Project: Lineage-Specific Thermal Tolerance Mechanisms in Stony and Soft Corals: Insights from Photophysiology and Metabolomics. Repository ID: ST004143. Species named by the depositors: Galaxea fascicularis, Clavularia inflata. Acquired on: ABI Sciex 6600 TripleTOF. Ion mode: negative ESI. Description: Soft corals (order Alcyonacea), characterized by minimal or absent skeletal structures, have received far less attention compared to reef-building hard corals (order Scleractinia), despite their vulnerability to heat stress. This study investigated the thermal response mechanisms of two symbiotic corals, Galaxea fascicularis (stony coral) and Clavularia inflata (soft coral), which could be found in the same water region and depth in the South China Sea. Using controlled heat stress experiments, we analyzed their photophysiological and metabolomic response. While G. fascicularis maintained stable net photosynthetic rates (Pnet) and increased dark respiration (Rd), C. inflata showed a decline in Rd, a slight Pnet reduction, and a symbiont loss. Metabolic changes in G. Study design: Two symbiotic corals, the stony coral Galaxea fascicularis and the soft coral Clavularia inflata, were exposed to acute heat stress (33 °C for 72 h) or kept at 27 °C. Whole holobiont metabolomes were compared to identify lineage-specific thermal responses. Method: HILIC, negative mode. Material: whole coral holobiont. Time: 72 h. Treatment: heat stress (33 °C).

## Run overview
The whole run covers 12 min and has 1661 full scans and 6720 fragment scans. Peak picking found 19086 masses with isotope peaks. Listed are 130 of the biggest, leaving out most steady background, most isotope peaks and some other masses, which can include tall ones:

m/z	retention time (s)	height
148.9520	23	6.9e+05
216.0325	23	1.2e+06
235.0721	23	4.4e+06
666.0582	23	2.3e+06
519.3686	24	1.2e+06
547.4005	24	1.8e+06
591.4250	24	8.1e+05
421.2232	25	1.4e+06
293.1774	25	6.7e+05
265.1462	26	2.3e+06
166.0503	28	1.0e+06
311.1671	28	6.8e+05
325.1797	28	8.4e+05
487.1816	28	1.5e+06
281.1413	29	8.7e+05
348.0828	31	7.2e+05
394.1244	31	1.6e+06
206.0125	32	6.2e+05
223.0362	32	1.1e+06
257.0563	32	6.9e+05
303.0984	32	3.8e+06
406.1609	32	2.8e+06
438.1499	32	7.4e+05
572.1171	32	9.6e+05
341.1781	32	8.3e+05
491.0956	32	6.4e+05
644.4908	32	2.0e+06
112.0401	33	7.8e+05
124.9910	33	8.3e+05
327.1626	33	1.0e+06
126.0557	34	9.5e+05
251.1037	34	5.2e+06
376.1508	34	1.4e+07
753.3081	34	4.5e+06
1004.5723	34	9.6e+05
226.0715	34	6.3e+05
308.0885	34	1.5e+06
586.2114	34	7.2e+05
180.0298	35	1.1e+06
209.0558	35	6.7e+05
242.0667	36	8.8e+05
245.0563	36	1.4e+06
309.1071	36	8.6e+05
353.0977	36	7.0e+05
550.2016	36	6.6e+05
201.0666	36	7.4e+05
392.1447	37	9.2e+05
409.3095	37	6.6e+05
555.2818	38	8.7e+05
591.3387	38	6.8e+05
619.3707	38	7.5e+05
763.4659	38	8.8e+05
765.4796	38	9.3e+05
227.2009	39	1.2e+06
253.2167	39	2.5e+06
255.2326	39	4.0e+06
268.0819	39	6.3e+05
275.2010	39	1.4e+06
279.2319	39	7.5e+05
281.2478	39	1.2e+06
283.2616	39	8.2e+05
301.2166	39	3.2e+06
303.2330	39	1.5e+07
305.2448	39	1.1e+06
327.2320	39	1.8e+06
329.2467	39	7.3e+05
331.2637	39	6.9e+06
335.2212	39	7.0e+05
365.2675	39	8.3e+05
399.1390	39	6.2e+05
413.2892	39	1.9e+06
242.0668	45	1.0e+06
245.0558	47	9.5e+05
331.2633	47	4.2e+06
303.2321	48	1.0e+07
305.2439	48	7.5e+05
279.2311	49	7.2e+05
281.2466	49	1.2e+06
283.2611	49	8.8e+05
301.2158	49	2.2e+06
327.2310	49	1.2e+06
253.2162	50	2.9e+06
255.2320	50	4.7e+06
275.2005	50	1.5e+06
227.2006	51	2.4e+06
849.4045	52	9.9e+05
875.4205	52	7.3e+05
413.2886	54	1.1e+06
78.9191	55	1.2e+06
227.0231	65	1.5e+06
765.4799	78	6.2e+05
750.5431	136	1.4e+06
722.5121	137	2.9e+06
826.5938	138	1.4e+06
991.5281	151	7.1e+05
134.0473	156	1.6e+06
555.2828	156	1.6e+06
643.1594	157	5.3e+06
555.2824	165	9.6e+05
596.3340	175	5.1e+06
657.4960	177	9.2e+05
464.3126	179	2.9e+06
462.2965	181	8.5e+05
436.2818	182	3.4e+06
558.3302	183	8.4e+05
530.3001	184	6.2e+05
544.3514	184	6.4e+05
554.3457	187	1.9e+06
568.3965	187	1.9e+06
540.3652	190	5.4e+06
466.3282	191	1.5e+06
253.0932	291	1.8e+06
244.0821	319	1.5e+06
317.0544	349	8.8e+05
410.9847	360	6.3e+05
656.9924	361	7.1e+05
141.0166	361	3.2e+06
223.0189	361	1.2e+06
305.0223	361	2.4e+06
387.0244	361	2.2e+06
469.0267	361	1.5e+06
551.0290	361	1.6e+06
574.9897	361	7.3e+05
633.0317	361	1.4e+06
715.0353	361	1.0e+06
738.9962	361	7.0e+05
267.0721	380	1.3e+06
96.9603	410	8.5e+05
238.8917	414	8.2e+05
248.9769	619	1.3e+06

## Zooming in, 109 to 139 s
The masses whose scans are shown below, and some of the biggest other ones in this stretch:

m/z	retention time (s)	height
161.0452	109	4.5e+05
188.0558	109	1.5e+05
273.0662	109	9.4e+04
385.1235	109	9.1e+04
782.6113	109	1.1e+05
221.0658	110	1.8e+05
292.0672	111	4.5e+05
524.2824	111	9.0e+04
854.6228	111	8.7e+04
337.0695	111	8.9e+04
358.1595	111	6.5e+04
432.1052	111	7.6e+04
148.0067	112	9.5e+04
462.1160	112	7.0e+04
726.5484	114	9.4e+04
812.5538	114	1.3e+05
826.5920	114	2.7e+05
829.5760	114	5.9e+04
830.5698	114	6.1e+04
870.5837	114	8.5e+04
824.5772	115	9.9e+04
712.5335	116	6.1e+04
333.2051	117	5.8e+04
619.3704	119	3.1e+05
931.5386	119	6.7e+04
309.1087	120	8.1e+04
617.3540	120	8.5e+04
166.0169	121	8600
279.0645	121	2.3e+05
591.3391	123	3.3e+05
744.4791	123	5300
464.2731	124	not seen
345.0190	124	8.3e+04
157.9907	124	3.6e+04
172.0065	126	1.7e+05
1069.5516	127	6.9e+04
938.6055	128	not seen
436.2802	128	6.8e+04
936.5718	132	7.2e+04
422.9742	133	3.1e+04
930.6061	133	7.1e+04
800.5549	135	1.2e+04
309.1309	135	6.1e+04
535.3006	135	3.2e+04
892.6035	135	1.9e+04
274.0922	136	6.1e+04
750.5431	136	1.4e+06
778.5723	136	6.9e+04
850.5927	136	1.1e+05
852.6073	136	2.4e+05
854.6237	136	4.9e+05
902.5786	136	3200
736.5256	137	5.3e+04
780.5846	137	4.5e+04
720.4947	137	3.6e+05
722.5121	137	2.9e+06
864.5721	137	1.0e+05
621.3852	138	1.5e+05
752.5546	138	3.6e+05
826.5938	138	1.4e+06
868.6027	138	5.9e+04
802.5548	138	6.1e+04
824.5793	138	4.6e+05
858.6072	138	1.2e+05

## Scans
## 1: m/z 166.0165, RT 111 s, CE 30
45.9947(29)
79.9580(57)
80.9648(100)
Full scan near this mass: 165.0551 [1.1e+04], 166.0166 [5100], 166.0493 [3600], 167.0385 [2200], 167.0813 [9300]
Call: The ion is C4H8NO4S-. Confidence 0.97.
Peak formulas, by exact mass: 80.9648 HO3S- loss of C4H7NO

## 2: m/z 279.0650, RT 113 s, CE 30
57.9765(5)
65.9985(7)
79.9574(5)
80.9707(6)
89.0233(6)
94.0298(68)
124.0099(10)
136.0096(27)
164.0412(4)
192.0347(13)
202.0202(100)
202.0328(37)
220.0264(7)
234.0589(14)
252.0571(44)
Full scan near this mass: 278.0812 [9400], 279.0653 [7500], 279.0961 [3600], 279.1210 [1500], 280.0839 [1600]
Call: Tentative composition C9H15N2O6S-. Confidence 0.76.
Peak formulas, by exact mass: 57.9765 CNS-; 65.9985 C3NO-; 89.0233 C3H5O3-; 94.0298 C5H4NO-; 192.0347 C6H10NO4S- loss of C3H5NO2; 202.0202 C7H8NO4S- loss of C2H7NO2; 220.0264 C7H10NO5S- loss of C2H5NO; 252.0571 C8H14NO6S- loss of HCN

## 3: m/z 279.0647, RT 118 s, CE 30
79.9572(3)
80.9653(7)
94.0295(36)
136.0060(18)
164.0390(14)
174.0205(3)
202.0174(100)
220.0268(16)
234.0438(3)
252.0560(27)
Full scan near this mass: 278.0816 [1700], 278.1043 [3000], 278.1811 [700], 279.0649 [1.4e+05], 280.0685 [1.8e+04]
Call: Tentative composition C9H15N2O6S-. Confidence 0.76.
Peak formulas, by exact mass: 80.9653 HO3S-; 94.0295 C5H4NO-; 136.0060 C3H6NO3S-; 164.0390 C5H10NO3S-; 202.0174 C7H8NO4S- loss of C2H7NO2; 220.0268 C7H10NO5S- loss of C2H5NO; 252.0560 C8H14NO6S- loss of HCN

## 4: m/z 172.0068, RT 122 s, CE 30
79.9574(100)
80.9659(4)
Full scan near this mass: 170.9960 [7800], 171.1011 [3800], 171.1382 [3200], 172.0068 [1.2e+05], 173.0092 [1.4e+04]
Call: Likely formula C6H7NO3S ([M-H]-, ion C6H6NO3S-). Confidence 0.98.
Ranked candidates for C6H7NO3S [M-H]-: Metanilic acid, Nc1cccc(S(=O)(=O)O)c1, p=0.31; Sulfanilic acid, Nc1ccc(S(=O)(=O)O)cc1, p=0.17; Aniline-2-sulfonic acid, Nc1ccccc1S(=O)(=O)O, p=0.11; 7-azabicyclo[2.2.1]hepta-2,5-diene-2-sulfonic acid, O=S(=O)(O)C1=CC2C=CC1N2, p=0.03; other, p=0.38

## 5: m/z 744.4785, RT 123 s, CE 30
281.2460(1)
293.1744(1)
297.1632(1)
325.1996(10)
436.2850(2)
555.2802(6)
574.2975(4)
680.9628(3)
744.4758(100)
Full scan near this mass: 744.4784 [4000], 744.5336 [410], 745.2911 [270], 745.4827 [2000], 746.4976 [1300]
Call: Likely formula C39H72NO10P ([M-H]-, ion C39H71NO10P-). Confidence 0.91. Class: Glycerophospholipids. This scan alone may not settle the call.
Peak formulas, by exact mass: 281.2460 C18H33O2-; 293.1744 C17H25O4-; 436.2850 C21H43NO6P-; 744.4758 precursor
Ranked candidates for C39H72NO10P [M-H]-: CCCCCCCCCCCCCCC=COCC(COP(=O)(O)OCCN)OC(=O)CC=CCC1C(O)CC(O)C1C=CC(O)CCCCC, p=0.36; CCCCCCCCCCCCCCC=COC(COC(=O)CC=CCC1C(O)CC(O)C1C=CC(O)CCCCC)COP(=O)(O)OCCN, p=0.33; other, p=0.31

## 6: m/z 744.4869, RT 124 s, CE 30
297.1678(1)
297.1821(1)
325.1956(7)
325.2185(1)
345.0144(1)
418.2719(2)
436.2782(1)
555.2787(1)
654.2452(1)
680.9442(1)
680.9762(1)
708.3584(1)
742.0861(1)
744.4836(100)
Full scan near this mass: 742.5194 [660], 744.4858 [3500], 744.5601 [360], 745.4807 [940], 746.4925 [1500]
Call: Likely formula C39H72NO10P ([M-H]-, ion C39H71NO10P-). This scan alone may not settle the call. Confidence 0.84.
Peak formulas, by exact mass: 297.1821 C13H30O5P-; 418.2719 C21H41NO5P-; 436.2782 C21H43NO6P-; 744.4836 precursor
Ranked candidates for C39H72NO10P [M-H]-: CCCCCCCCCCCCCCC=COCC(COP(=O)(O)OCCN)OC(=O)CC=CCC1C(O)CC(O)C1C=CC(O)CCCCC, p=0.33; CCCCCCCCCCCCCCC=COC(COC(=O)CC=CCC1C(O)CC(O)C1C=CC(O)CCCCC)COP(=O)(O)OCCN, p=0.30; other, p=0.37

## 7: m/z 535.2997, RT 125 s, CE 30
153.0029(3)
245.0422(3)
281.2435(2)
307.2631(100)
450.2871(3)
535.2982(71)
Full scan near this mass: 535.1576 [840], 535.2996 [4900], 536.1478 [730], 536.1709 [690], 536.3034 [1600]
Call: A weak lead: LPG 20:2, C26H49O9P, [M-H]-. Confidence 0.57.
Peak formulas, by exact mass: 307.2631 C20H35O2-; 535.2982 precursor

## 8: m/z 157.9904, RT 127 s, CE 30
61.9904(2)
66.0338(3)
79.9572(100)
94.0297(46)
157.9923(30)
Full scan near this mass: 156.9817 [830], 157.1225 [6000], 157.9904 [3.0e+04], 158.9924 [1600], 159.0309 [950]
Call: Likely formula C5H5NO3S ([M-H]-, ion C5H4NO3S-). Confidence 0.99. Class: Pyridines and derivatives.
Peak formulas, by exact mass: 94.0297 C5H4NO- loss of O2S; 157.9923 precursor
Ranked candidates for C5H5NO3S [M-H]-: pyridine-3-sulfonic acid, O=S(=O)(O)c1cccnc1, p=0.21; pyridine-2-sulfonic acid, O=S(=O)(O)c1ccccn1, p=0.06; pyridine-4-sulfonic acid, O=S(=O)(O)c1ccncc1, p=0.05; other, p=0.68

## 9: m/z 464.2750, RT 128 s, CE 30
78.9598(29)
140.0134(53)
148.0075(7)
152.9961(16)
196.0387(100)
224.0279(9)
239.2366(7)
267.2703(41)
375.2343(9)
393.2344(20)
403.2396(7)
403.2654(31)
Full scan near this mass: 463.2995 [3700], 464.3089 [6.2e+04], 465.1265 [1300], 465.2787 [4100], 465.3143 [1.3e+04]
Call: A weak lead: LPE 17:1, C22H44NO7P, [M-H]-. This scan alone may not settle the call. Confidence 0.67.
Peak formulas, by exact mass: 78.9598 O3P-; 152.9961 C3H6O5P-; 239.2366 C16H31O-; 267.2703 C18H35O-

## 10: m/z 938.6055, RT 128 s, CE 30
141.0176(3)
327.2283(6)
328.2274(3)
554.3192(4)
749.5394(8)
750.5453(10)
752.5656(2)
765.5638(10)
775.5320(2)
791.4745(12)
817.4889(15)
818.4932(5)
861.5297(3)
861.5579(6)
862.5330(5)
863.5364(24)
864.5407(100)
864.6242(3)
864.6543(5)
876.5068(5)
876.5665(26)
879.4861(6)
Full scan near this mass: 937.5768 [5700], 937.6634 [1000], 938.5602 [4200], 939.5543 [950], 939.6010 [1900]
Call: Tentative composition C47H88NO17-. This ion alone may not settle the call.

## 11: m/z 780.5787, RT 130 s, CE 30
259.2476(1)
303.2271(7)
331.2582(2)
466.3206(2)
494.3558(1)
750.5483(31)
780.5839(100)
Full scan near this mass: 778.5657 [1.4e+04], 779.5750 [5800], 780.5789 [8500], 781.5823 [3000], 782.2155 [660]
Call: Probably PE O-40:5, C45H82NO7P, as [M-H]-. What was isolated is the M+2 isotope of that ion. Confidence 0.75.

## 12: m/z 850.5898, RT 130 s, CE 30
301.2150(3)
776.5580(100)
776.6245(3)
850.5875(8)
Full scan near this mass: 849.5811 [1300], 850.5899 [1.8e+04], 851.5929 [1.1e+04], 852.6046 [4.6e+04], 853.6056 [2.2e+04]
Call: Probably PC O-38:6, C46H82NO7P, as [M+CH3COO]-. This scan alone may not settle the call. Confidence 0.84.
Peak formulas, by exact mass: 776.5580 C45H79NO7P- loss of C3H6O2; 850.5875 precursor

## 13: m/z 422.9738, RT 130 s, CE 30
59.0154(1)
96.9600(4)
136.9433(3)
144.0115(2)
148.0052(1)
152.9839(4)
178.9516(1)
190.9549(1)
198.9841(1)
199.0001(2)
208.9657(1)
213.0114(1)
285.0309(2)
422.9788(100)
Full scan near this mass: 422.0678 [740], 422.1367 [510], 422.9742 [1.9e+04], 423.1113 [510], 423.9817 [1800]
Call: Reads as inorganic or metal-containing ion. This scan alone may not settle the call. Confidence 0.78.

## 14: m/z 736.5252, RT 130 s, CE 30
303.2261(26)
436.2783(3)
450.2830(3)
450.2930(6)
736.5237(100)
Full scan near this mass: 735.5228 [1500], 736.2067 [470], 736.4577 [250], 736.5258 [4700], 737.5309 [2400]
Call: Likely formula C42H76NO7P ([M-H]-, ion C42H75NO7P-). Confidence 0.89.
Peak formulas, by exact mass: 436.2783 C21H43NO6P-; 736.5237 precursor

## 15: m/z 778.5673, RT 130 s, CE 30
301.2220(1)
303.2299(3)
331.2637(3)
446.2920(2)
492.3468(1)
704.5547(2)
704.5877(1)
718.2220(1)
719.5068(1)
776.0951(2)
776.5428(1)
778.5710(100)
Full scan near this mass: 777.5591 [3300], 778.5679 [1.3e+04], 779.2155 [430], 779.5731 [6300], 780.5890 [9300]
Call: Likely formula C45H82NO7P ([M-H]-, ion C45H81NO7P-). This scan alone may not settle the call. Confidence 0.84.
Peak formulas, by exact mass: 303.2299 C20H31O2-; 331.2637 C22H35O2-; 492.3468 C25H51NO6P-; 719.5068 C42H72O7P- loss of C3H9N; 778.5710 precursor

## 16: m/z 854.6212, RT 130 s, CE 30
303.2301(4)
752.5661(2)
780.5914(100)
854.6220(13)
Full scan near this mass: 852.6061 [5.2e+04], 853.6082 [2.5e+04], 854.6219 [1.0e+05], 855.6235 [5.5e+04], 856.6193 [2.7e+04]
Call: Likely formula C46H86NO7P ([M+CH3COO]-, ion C48H89NO9P-). This scan alone may not settle the call. Confidence 0.78.

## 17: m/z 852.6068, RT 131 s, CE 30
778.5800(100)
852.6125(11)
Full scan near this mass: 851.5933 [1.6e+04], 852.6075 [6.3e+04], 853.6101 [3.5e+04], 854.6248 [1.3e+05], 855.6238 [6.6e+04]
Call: Tentative composition C48H87NO9P-.

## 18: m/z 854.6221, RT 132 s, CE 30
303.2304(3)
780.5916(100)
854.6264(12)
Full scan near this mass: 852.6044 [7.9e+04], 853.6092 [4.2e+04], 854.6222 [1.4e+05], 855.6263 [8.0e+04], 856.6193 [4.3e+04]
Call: Likely formula C46H86NO7P ([M+CH3COO]-, ion C48H89NO9P-). Confidence 0.79. Class: Glycerophospholipids. This scan alone may not settle the call.

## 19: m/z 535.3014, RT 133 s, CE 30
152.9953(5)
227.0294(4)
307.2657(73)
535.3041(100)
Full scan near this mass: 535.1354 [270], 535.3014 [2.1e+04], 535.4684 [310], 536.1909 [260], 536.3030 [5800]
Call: Probably LPG 20:2, C26H49O9P, as [M-H]-. This scan alone may not settle the call. Confidence 0.77.
Peak formulas, by exact mass: 152.9953 C3H6O5P-; 307.2657 C20H35O2-; 535.3041 precursor

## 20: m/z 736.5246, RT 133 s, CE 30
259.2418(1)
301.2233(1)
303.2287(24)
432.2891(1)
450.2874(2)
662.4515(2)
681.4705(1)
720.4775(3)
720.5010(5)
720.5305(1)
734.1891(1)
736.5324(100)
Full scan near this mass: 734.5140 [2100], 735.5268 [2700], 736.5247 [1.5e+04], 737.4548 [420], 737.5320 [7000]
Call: The ion is C42H75NO7P-.

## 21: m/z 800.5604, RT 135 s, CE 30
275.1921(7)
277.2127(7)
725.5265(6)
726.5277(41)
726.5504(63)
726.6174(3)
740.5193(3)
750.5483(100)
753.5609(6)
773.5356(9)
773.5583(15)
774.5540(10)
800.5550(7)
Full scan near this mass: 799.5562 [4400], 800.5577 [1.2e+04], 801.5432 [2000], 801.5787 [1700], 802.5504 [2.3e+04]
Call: Comes out with scan 15, and the two masses fit one molecule, C45H82NO7P, as [M-H]- there and [M+Na-2H]- here. So this ion is probably C45H80NNaO7P-.
Peak formulas, by exact mass: 277.2127 C16H30NaO2-; 725.5265 C43H75NaO5P- loss of C2H5NO2; 800.5550 precursor

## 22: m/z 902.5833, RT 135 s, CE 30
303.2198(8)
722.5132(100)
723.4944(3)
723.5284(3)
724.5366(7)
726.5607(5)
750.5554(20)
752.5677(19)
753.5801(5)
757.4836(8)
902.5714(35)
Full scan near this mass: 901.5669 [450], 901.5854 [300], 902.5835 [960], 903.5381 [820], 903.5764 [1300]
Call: Tentative composition C47H85NO13P-. This scan alone may not settle the call. Confidence 0.78.
Peak formulas, by exact mass: 303.2198 C16H31O5-; 722.5132 C41H73NO7P-; 750.5554 C43H76NO9-; 902.5714 precursor

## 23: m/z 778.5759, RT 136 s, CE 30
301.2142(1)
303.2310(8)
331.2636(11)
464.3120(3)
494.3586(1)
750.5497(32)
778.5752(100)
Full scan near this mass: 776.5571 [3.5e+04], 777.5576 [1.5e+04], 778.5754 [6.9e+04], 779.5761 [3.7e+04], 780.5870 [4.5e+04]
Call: Likely formula C45H82NO7P ([M-H]-, ion C45H81NO7P-). Confidence 0.98. Class: Glycerophospholipids.
Peak formulas, by exact mass: 303.2310 C20H31O2-; 331.2636 C22H35O2-; 464.3120 C23H47NO6P-; 750.5497 C43H77NO7P- loss of C2H4; 778.5752 precursor

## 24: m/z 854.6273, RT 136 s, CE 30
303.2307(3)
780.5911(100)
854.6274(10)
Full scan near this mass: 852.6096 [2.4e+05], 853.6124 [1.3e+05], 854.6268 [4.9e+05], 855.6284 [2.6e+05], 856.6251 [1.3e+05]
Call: Likely formula C46H86NO7P ([M+CH3COO]-, ion C48H89NO9P-). This scan alone may not settle the call. Confidence 0.79.

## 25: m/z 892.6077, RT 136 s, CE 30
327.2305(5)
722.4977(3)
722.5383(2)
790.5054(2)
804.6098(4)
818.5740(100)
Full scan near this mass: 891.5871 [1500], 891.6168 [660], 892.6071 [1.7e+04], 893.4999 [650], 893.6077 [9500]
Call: Probably PC 40:6, C48H84NO8P, as [M+CH3COO]-. This scan alone may not settle the call. Confidence 0.84.

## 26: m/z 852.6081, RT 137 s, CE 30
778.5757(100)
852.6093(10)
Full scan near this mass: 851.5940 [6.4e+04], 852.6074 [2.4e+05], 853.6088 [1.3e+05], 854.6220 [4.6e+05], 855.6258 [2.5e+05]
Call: Probably PC O-38:5, C46H84NO7P, as [M+CH3COO]-. Confidence 0.78.

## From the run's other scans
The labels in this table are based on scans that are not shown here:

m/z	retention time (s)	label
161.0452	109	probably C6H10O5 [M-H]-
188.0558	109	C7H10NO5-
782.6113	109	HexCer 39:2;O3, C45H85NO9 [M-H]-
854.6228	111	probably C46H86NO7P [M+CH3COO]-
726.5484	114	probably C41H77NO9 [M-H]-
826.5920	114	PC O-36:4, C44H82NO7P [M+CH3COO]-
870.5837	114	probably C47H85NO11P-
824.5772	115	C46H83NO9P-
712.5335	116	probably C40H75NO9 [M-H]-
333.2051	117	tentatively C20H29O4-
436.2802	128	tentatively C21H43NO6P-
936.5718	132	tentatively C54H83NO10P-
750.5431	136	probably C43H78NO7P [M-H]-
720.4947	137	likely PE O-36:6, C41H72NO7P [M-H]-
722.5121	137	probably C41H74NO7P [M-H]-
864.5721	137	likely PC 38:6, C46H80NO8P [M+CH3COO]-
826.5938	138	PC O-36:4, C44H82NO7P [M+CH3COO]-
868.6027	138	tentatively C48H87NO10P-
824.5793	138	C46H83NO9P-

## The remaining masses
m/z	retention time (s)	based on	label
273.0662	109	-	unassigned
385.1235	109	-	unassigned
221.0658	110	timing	probably [M+CH3COO]- of the molecule that gives 161.0452 (C6H10O5)
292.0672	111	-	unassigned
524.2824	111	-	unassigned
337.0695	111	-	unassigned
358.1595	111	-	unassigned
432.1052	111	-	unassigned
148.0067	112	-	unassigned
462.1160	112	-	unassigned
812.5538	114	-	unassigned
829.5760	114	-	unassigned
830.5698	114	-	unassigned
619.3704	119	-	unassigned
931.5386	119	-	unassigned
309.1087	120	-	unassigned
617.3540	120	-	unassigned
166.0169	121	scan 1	C4H8NO4S-
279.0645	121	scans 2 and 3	tentatively C9H15N2O6S-
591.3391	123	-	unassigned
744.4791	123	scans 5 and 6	probably C39H72NO10P [M-H]-
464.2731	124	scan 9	tentatively LPE 17:1, C22H44NO7P [M-H]- (not in the survey scan, so doubtful)
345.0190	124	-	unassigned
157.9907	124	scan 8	probably C5H5NO3S [M-H]-
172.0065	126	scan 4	probably C6H7NO3S [M-H]-
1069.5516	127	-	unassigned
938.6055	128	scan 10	tentatively C47H88NO17- (not in the survey scan, so doubtful)
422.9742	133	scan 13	probably an inorganic or metal-containing ion
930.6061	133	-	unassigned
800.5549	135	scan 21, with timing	probably [M+Na-2H]- of the molecule that gives 778.5723 (C45H82NO7P)
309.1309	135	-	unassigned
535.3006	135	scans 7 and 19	likely LPG 20:2, C26H49O9P [M-H]-
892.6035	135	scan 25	likely PC 40:6, C48H84NO8P [M+CH3COO]-
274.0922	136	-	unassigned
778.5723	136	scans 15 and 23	probably C45H82NO7P [M-H]-
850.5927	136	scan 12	likely PC O-38:6, C46H82NO7P [M+CH3COO]-
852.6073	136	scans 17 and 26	likely PC O-38:5, C46H84NO7P [M+CH3COO]-
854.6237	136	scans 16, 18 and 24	probably C46H86NO7P [M+CH3COO]-
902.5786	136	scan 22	tentatively C47H85NO13P-
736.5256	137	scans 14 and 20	probably C42H76NO7P [M-H]-
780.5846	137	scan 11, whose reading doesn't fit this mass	unassigned
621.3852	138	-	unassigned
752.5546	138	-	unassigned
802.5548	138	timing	probably [M+Cl]- of the molecule that gives 826.5938 (PC O-36:4)
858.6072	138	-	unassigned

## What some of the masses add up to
- At 109 s, 2 masses probably come from one molecule, C6H10O5: 161.0452 [M-H]- and 221.0658 [M+CH3COO]-.
- At 136 s, 2 masses probably come from one molecule, C45H82NO7P: 778.5723 [M-H]- and 800.5549 [M+Na-2H]-.
- At 138 s, 2 masses probably come from one molecule, PC O-36:4 (C44H82NO7P): 826.5938 [M+CH3COO]- and 802.5548 [M+Cl]-.